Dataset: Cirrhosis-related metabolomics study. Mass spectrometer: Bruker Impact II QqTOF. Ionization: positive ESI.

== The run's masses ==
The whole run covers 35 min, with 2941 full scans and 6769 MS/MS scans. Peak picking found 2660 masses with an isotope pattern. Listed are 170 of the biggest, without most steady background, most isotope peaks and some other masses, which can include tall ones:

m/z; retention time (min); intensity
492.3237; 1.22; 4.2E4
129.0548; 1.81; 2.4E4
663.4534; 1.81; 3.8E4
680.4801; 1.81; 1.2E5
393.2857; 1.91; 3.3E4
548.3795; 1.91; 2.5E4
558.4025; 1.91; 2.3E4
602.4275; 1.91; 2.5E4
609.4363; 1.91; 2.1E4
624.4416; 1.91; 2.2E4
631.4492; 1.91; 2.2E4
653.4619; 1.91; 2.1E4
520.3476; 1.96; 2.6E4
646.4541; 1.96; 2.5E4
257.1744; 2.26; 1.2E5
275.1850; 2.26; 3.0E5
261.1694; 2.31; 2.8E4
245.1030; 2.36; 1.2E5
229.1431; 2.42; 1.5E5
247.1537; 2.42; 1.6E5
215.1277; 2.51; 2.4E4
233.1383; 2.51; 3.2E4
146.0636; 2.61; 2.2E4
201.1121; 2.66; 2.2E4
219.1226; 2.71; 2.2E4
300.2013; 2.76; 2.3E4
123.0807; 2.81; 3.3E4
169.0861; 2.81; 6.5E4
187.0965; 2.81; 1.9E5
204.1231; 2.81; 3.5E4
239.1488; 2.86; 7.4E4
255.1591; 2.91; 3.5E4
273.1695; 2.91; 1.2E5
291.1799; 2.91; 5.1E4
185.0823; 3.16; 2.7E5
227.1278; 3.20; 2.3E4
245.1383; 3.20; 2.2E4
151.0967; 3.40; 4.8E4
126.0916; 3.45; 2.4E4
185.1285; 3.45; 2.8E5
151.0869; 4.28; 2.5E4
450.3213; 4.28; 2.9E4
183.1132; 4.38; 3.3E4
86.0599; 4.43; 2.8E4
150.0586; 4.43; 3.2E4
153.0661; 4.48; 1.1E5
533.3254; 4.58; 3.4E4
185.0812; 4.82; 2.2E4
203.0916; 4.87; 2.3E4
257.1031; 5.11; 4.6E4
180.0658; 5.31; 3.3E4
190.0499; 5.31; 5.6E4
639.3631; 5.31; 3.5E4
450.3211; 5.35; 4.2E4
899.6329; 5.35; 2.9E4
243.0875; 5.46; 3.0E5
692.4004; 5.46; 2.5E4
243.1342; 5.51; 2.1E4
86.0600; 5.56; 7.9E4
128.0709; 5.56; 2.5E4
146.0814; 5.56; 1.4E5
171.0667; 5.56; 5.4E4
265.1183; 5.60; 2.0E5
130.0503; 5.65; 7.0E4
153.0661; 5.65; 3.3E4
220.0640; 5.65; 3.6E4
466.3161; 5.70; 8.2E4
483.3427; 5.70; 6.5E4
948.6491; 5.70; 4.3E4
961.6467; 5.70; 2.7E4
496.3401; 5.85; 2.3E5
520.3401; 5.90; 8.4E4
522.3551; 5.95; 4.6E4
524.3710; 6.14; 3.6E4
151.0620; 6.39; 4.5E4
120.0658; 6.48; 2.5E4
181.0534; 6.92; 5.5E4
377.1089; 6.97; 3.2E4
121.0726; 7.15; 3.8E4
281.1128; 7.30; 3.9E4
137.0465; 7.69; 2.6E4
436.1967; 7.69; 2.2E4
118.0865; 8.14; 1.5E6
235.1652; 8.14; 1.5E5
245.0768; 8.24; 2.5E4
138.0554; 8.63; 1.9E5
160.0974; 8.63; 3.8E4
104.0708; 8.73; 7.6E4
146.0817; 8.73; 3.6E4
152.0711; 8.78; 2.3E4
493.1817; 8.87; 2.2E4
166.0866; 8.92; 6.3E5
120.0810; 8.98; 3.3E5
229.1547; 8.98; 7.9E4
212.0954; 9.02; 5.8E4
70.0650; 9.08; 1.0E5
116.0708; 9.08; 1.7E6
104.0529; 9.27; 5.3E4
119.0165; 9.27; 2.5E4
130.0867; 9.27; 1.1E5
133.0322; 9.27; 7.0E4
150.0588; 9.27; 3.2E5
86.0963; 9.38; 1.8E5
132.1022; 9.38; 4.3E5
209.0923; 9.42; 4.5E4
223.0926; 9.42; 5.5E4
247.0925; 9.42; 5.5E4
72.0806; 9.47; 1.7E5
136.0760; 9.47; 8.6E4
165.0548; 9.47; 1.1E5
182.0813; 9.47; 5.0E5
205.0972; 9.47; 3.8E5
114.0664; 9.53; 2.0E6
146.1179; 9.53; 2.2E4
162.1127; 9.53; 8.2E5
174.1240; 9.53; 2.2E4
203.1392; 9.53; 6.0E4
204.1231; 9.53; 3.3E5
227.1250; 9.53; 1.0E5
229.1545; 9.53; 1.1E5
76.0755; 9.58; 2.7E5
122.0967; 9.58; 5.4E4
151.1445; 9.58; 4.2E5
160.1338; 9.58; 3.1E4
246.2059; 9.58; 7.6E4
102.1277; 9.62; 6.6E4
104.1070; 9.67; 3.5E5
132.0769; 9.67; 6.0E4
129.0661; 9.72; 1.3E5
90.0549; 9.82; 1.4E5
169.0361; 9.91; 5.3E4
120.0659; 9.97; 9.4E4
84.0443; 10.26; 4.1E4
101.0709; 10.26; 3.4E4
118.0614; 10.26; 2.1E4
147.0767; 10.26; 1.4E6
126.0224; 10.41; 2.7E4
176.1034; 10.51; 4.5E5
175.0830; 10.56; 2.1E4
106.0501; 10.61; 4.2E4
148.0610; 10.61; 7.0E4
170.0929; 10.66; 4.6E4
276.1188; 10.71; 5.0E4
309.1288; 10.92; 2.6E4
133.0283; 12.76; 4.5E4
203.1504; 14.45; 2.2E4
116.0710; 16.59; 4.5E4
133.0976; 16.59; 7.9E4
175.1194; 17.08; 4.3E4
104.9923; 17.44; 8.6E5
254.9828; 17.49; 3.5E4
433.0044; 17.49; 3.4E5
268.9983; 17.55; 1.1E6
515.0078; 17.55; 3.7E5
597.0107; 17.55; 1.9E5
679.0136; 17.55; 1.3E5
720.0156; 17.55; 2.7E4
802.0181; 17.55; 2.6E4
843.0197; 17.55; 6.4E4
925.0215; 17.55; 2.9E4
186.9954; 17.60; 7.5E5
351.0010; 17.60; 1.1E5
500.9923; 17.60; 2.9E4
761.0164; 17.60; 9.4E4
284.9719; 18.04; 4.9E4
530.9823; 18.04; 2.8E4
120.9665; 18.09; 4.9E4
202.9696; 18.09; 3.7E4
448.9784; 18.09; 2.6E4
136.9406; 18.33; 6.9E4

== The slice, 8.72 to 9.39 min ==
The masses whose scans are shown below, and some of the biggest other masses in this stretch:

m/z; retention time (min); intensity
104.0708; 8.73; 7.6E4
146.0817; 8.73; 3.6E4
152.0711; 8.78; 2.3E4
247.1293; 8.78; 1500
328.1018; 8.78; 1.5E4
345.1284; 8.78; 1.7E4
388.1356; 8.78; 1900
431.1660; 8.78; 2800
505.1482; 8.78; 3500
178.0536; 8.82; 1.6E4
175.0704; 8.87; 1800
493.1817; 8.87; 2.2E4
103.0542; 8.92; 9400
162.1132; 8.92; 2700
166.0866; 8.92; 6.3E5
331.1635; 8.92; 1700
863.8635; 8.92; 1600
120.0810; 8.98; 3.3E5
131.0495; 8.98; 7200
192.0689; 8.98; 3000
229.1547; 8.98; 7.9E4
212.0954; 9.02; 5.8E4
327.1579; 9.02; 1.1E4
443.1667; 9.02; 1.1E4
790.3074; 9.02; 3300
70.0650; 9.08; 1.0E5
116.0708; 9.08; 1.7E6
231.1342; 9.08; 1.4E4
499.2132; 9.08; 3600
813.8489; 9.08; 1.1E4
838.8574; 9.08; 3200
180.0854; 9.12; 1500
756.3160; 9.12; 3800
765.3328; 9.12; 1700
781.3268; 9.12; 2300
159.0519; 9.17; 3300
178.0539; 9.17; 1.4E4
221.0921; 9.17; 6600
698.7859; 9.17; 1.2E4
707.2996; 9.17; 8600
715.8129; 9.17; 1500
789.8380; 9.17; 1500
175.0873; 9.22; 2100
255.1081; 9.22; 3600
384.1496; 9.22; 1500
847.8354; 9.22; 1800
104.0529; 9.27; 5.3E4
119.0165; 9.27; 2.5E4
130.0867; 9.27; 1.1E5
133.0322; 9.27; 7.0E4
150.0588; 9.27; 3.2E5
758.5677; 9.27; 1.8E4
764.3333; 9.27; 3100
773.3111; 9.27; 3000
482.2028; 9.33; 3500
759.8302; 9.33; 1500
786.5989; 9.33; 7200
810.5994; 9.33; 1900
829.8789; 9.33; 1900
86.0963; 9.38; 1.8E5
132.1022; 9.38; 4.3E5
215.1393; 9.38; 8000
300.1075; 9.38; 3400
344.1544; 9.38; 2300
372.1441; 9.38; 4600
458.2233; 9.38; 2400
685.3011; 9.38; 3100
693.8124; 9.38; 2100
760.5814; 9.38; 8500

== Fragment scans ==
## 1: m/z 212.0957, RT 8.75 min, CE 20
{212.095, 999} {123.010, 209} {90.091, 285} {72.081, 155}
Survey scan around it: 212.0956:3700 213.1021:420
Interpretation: Ion formula C7H18NO4S+; adduct and structure open. Likely class: Organic sulfonic acids and derivatives.
Annotated peaks:
72.081 = C4H10N+
90.091 = C4H12NO+
123.010 = C3H7O3S+
212.095 = C7H18NO4S+ (precursor)

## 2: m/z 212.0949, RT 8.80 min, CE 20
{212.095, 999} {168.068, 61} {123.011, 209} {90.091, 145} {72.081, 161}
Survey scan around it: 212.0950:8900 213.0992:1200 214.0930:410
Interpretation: Ion formula C7H18NO4S+; adduct and structure open. Likely class: Organic sulfonic acids and derivatives.
Annotated peaks:
72.081 = C4H10N+
90.091 = C4H12NO+
123.011 = C3H7O3S+
168.068 = C5H14NO3S+
212.095 = C7H18NO4S+ (precursor)

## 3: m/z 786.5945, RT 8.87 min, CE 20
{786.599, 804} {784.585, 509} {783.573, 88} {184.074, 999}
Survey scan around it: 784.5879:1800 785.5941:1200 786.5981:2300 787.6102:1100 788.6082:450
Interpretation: Ion formula probably C44H85NO8P+. Likely class: Glycerophospholipids. A better scan would help confirm this.
Annotated peaks:
184.074 = C5H15NO4P+
786.599 = C44H85NO8P+ (precursor)

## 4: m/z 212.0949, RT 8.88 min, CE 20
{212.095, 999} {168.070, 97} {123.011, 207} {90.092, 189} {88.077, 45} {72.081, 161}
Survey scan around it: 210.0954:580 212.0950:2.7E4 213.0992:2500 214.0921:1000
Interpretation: Ion formula C7H18NO4S+; adduct and structure open. Likely class: Organic sulfonic acids and derivatives.
Annotated peaks:
72.081 = C4H10N+
88.077 = C4H10NO+
90.092 = C4H12NO+
123.011 = C3H7O3S+
168.070 = C5H14NO3S+
212.095 = C7H18NO4S+ (precursor)

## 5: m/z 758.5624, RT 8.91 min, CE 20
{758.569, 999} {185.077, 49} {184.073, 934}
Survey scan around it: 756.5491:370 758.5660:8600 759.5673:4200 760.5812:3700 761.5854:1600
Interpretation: Likely the lipid PC 34:2 (C42H80NO8P, [M+H]+). A better scan would help confirm this.
Annotated peaks:
184.073 = C5H15NO4P+

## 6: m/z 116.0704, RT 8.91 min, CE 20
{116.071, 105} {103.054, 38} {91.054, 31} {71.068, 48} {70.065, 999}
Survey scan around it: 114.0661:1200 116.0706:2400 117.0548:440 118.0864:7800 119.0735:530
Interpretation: [M+H]+ of C5H9NO2; best candidate, uncertain: Proline, O=C(O)C1CCCN1. Likely class: Carboxylic acids and derivatives.
Ranked candidates for C5H9NO2 [M+H]+:
Proline, O=C(O)C1CCCN1, p=0.64
not listed, p=0.36
Annotated peaks:
70.065 = C4H8N+
116.071 = C5H10NO2+ (precursor)

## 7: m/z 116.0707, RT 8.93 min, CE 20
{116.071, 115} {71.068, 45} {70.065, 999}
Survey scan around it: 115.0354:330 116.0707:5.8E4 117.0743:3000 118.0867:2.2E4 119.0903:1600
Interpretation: Ion formula C5H10NO2+; adduct and structure open. Likely class: Carboxylic acids and derivatives.
Ranked candidates for C5H9NO2 [M+H]+:
Proline, O=C(O)C1CCCN1, p=0.32
2-amino-3-methylbut-3-enoic acid, C=C(C)C(N)C(=O)O, p=0.06
Allylglycine, C=CCC(N)C(=O)O, p=0.04
not listed, p=0.58
Annotated peaks:
70.065 = C4H8N+
116.071 = C5H10NO2+ (precursor)

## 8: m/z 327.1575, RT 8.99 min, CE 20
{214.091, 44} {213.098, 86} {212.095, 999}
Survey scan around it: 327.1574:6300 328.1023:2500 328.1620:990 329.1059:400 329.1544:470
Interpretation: Ranked ion formulas (unconfirmed): C12H27N2O6S+, score 0.27. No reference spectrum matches.

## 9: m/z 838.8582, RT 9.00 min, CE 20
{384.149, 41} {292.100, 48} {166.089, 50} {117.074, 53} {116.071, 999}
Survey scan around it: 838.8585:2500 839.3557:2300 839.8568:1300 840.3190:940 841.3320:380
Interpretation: Reads as multiply charged ion. Another ion of the same compound would help confirm this.

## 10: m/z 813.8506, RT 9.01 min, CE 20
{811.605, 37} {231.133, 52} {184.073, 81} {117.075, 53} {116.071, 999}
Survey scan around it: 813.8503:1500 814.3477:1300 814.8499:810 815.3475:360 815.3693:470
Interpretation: Reads as multiply charged ion. Another ion of the same compound would help confirm this.

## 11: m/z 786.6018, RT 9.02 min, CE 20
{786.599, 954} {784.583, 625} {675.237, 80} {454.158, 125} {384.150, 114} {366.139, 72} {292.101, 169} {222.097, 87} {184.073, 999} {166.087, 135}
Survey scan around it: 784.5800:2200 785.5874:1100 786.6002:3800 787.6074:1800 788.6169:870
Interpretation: Lipid: PC 36:2 (C44H84NO8P, [M+H]+).
Annotated peaks:
166.087 = C9H12NO2+
184.073 = C5H15NO4P+
786.599 = C44H85NO8P+ (precursor)

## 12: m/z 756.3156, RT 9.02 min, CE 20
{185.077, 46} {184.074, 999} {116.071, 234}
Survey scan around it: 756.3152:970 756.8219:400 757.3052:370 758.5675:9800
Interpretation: Reads as multiply charged ion. Another ion of the same compound would help confirm this.

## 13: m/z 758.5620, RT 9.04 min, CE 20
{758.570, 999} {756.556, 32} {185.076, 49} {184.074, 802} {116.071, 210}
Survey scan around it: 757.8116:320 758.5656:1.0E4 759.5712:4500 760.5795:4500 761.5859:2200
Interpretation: Ion formula probably C42H81NO8P+.
Annotated peaks:
116.071 = C5H10NO2+
184.074 = C5H15NO4P+
758.570 = C42H81NO8P+ (precursor)

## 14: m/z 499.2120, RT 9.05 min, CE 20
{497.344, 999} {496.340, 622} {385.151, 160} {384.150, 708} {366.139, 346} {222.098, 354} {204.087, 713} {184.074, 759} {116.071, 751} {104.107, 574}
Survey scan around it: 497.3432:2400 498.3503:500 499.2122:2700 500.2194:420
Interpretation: Fragments with one fitting formula: 116.071 C5H10NO2+, 104.107 C5H14NO+. Often a marker: 104.107 (choline); isomers are possible. No formula scored well. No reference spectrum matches.

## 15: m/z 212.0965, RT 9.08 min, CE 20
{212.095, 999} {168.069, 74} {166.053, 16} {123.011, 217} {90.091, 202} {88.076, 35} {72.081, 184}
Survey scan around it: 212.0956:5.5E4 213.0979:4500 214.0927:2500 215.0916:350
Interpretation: Ion formula C7H18NO4S+; adduct and structure open. Likely class: Organic sulfonic acids and derivatives.
Annotated peaks:
72.081 = C4H10N+
88.076 = C4H10NO+
90.091 = C4H12NO+
123.011 = C3H7O3S+
166.053 = C5H12NO3S+
168.069 = C5H14NO3S+
212.095 = C7H18NO4S+ (precursor)

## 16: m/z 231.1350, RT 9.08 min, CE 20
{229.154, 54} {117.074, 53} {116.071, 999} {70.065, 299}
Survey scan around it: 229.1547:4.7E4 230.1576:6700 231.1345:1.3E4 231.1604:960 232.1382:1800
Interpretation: Appears at about the same time as scan 6, and the two masses fit one molecule, C5H9NO2, as [M+H]+ there and [2M+H]+ here. That would make the ion C10H19N2O4+.
Annotated peaks:
70.065 = C4H8N+
116.071 = C5H10NO2+

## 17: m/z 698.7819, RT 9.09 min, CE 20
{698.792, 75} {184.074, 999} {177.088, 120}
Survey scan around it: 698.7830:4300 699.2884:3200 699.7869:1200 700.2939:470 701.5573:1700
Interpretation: Reads as multiply charged ion. Another ion of the same compound would help confirm this.

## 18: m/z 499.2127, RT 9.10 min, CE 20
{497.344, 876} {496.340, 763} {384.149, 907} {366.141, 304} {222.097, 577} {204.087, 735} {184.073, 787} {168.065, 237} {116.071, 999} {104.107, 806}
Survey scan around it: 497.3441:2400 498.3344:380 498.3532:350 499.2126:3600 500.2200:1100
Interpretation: Fragments with one fitting formula: 116.071 C5H10NO2+, 104.107 C5H14NO+. Often a marker: 104.107 (choline); isomers are possible. No formula scored well. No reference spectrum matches.

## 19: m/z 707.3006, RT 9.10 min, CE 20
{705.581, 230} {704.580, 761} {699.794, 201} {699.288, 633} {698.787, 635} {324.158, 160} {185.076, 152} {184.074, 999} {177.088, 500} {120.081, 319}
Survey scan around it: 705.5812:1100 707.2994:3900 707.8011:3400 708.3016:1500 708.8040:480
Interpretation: Reads as multiply charged ion. Another ion of the same compound would help confirm this.

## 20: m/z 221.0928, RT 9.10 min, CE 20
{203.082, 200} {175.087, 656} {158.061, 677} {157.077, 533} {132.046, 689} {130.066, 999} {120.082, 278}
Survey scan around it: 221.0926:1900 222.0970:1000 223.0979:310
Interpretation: Neutral losses: H2O to 203.082, CH2O2 to 175.087, CH2O2 + H2O to 157.077. No formula scored well. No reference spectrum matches.

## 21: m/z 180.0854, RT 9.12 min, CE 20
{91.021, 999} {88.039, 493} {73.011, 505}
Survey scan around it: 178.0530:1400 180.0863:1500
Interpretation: Ion formula probably C6H14NO5+. A better scan would help confirm this. Some main peaks are unassigned, so the spectrum may be mixed.

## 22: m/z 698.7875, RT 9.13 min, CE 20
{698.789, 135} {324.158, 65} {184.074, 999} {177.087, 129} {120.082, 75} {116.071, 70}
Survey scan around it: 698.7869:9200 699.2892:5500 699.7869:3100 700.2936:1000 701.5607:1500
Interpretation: Reads as multiply charged ion. Another ion of the same compound would help confirm this.

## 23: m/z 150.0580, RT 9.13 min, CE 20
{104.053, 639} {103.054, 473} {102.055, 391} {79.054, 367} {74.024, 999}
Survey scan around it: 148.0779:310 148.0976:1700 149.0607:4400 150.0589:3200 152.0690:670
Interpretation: [M+H]+ of C5H11NO2S; best candidate, uncertain: Methionine, CSCCC(N)C(=O)O. Likely class: Carboxylic acids and derivatives.
Ranked candidates for C5H11NO2S [M+H]+:
Methionine, CSCCC(N)C(=O)O, p=0.58
not listed, p=0.42
Annotated peaks:
74.024 = C2H4NO2+
102.055 = C4H8NO2+
104.053 = C4H10NS+

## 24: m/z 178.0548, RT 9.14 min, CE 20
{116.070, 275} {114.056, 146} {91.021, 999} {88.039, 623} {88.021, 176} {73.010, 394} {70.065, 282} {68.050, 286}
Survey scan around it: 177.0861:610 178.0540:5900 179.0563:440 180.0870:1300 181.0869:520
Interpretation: Likely formula C6H11NO3S ([M+H]+, ion C6H12NO3S+). Likely class: Carboxylic acids and derivatives.
Ranked candidates for C6H11NO3S [M+H]+:
S-(1-Propenyl)-cysteine sulfoxide, CC=C[S+]([O-])CC(N)C(=O)O, p=0.47
5-methyl-1-oxo-1,4-thiazinane-2-carboxylic acid, CC1C[S+]([O-])C(C(=O)O)CN1, p=0.11
5-methyl-1-oxido-1,4-thiazinan-1-ium-3-carboxylic acid, CC1C[S+]([O-])CC(C(=O)O)N1, p=0.06
not listed, p=0.36
Annotated peaks:
68.050 = C4H6N+
70.065 = C4H8N+
73.010 = C3H5S+
88.021 = C3H6NS+
88.039 = C3H6NO2+
91.021 = C3H7OS+
114.056 = C5H8NO2+
116.070 = C5H10NO2+

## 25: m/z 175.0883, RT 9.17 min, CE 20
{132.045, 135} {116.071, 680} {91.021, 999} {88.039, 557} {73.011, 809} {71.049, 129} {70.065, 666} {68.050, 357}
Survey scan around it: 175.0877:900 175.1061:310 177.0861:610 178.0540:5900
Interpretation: Ion formula probably C10H11N2O+. Possibly formed in the source. Some main peaks are unassigned, so the spectrum may be mixed.

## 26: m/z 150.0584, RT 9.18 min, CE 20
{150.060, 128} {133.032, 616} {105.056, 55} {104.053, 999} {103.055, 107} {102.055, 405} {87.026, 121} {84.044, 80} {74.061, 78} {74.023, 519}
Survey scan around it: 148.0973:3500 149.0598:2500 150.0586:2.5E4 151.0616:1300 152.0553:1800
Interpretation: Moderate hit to Methionine, CSCCC(N)C(=O)O; C5H11NO2S as [M+H]+. The formula is firmer than the structure. Compound class: Organic acids and derivatives / Carboxylic acids and derivatives.
Annotated peaks:
74.023 = C2H4NO2+
74.061 = C3H8NO+
84.044 = C4H6NO+
87.026 = C4H7S+
102.055 = C4H8NO2+
104.053 = C4H10NS+
133.032 = C5H9O2S+
150.060 = C5H12NO2S+ (precursor)

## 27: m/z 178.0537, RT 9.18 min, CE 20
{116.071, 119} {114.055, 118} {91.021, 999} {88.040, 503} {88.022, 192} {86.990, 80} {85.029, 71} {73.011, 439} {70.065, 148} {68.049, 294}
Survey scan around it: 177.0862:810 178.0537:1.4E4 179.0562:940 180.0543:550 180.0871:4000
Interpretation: Ion formula C6H12NO3S+; adduct and structure open. Likely class: Carboxylic acids and derivatives.
Annotated peaks:
68.049 = C4H6N+
70.065 = C4H8N+
73.011 = C3H5S+
85.029 = C4H5O2+
86.990 = C3H3OS+
88.022 = C3H6NS+
88.040 = C3H6NO2+
91.021 = C3H7OS+
114.055 = C5H8NO2+
116.071 = C5H10NO2+

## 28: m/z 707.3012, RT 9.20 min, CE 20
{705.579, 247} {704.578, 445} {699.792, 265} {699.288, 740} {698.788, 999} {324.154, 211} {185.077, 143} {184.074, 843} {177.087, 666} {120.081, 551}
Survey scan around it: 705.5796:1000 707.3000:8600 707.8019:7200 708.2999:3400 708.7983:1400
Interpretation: Reads as multiply charged ion. Another ion of the same compound would help confirm this.

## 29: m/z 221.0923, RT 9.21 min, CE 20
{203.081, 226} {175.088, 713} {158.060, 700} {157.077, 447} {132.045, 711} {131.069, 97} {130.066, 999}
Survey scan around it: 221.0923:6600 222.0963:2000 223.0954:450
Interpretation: Neutral losses: H2O to 203.081, CH2O2 to 175.088, CH2O2 + H2O to 157.077. Fragments with one fitting formula: 130.066 C9H8N+. Often a marker: 130.066 (indole methylene); isomers are possible. No formula scored well. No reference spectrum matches.

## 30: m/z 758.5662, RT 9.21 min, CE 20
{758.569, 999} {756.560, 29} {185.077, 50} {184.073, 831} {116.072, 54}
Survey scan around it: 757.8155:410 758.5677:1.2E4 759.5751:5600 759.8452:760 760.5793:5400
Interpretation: Ion formula probably C42H81NO8P+.
Annotated peaks:
116.072 = C5H10NO2+
184.073 = C5H15NO4P+
758.569 = C42H81NO8P+ (precursor)

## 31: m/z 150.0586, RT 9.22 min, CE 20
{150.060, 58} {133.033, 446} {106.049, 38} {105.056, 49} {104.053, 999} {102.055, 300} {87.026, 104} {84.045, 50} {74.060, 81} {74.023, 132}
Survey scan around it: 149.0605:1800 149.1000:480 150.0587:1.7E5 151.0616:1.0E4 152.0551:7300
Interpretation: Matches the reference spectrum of Methionine. Formula C5H11NO2S, ion [M+H]+, structure CSCCC(N)C(=O)O. Belongs to Organic acids and derivatives / Carboxylic acids and derivatives.
Annotated peaks:
74.023 = C2H4NO2+
74.060 = C3H8NO+
84.045 = C4H6NO+
87.026 = C4H7S+
102.055 = C4H8NO2+
104.053 = C4H10NS+
133.033 = C5H9O2S+
150.060 = C5H12NO2S+ (precursor)

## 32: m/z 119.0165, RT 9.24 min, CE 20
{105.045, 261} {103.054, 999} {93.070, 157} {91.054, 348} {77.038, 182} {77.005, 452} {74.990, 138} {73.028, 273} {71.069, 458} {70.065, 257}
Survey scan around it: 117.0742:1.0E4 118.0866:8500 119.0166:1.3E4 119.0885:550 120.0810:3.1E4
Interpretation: Neutral losses: C2H2O to 77.005. Fragments with one fitting formula: 73.028 C3H5O2+. No formula scored well. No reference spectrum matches.

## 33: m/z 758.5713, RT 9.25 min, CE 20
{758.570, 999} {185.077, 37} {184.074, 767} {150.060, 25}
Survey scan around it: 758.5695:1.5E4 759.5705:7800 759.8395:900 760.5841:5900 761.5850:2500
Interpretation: Fragments are those of a phosphatidylcholine. Mass fits PC 34:2, C42H80NO8P, as [M+H]+.

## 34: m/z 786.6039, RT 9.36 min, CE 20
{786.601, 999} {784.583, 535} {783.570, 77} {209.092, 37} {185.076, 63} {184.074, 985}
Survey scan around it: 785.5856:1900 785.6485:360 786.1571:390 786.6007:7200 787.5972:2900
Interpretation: [M+H]+ of PC 36:2, C44H84NO8P (rule-based lipid annotation). Only the total of carbons and double bonds is known.
Annotated peaks:
184.074 = C5H15NO4P+
786.601 = C44H85NO8P+ (precursor)

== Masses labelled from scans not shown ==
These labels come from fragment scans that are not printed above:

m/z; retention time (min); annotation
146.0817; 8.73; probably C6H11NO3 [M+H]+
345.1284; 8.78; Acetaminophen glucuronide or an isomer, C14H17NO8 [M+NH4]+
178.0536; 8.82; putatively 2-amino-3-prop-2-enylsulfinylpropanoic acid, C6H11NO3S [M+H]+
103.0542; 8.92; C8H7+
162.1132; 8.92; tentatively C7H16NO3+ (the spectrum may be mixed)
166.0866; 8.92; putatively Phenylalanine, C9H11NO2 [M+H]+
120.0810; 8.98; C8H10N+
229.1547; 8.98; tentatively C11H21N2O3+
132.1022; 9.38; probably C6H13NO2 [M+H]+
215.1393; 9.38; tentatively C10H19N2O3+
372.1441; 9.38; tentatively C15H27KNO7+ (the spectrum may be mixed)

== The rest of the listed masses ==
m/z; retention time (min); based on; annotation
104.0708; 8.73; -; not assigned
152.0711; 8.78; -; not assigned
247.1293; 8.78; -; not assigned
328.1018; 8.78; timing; probably [M+H]+ of the molecule that gives 345.1284 (Acetaminophen glucuronide or an isomer)
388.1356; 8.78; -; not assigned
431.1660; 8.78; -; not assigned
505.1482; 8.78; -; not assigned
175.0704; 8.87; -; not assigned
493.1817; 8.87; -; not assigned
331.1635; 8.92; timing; probably [2M+H]+ of the molecule that gives 166.0866 (putatively Phenylalanine)
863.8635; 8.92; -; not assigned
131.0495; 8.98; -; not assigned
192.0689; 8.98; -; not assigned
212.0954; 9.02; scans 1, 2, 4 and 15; C7H18NO4S+
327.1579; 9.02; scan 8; not assigned
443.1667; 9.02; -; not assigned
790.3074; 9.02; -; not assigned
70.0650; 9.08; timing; probably an in-source fragment of the molecule that gives 116.0708 (tentatively Proline)
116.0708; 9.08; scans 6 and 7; tentatively Proline, C5H9NO2 [M+H]+
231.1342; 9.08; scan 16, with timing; probably [2M+H]+ of the molecule that gives 116.0708 (tentatively Proline)
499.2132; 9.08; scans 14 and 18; not assigned
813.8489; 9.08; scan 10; probably a multiply charged ion
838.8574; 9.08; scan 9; probably a multiply charged ion
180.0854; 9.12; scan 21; tentatively C6H14NO5+ (the spectrum may be mixed)
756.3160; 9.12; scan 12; probably a multiply charged ion
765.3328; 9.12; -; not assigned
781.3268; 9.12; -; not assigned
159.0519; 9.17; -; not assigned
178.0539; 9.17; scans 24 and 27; probably C6H11NO3S [M+H]+
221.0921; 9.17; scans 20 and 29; not assigned
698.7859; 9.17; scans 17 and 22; probably a multiply charged ion
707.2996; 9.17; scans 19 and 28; probably a multiply charged ion
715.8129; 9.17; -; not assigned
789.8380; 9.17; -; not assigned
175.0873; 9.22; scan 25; tentatively C10H11N2O+ (the spectrum may be mixed)
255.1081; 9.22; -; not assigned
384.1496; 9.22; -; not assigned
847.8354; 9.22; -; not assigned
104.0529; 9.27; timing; probably an in-source fragment of the molecule that gives 150.0588 (putatively Methionine)
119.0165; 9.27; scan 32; not assigned
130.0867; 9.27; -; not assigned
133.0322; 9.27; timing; probably [M+H-NH3]+ of the molecule that gives 150.0588 (putatively Methionine)
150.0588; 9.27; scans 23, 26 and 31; putatively Methionine, C5H11NO2S [M+H]+
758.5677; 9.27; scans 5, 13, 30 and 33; likely PC 34:2, C42H80NO8P [M+H]+
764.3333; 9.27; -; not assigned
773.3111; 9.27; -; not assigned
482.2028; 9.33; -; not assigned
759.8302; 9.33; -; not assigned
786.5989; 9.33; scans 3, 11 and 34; PC 36:2, C44H84NO8P [M+H]+
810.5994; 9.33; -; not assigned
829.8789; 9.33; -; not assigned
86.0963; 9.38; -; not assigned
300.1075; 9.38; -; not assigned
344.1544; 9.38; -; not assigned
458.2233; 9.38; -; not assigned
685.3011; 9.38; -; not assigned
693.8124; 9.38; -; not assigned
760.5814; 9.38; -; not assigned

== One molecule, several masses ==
- At 8.78 min, 2 masses probably come from one molecule, Acetaminophen glucuronide or an isomer (C14H17NO8): 345.1284 [M+NH4]+ and 328.1018 [M+H]+.
- At 8.92 min, 2 masses probably come from one molecule, putatively Phenylalanine (C9H11NO2): 166.0866 [M+H]+ and 331.1635 [2M+H]+.
- At 9.08 min, 3 masses probably come from one molecule, tentatively Proline (C5H9NO2): 116.0708 [M+H]+, 231.1342 [2M+H]+ and 70.0650 fragment.
- At 9.27 min, 3 masses probably come from one molecule, putatively Methionine (C5H11NO2S): 150.0588 [M+H]+, 133.0322 [M+H-NH3]+ and 104.0529 fragment.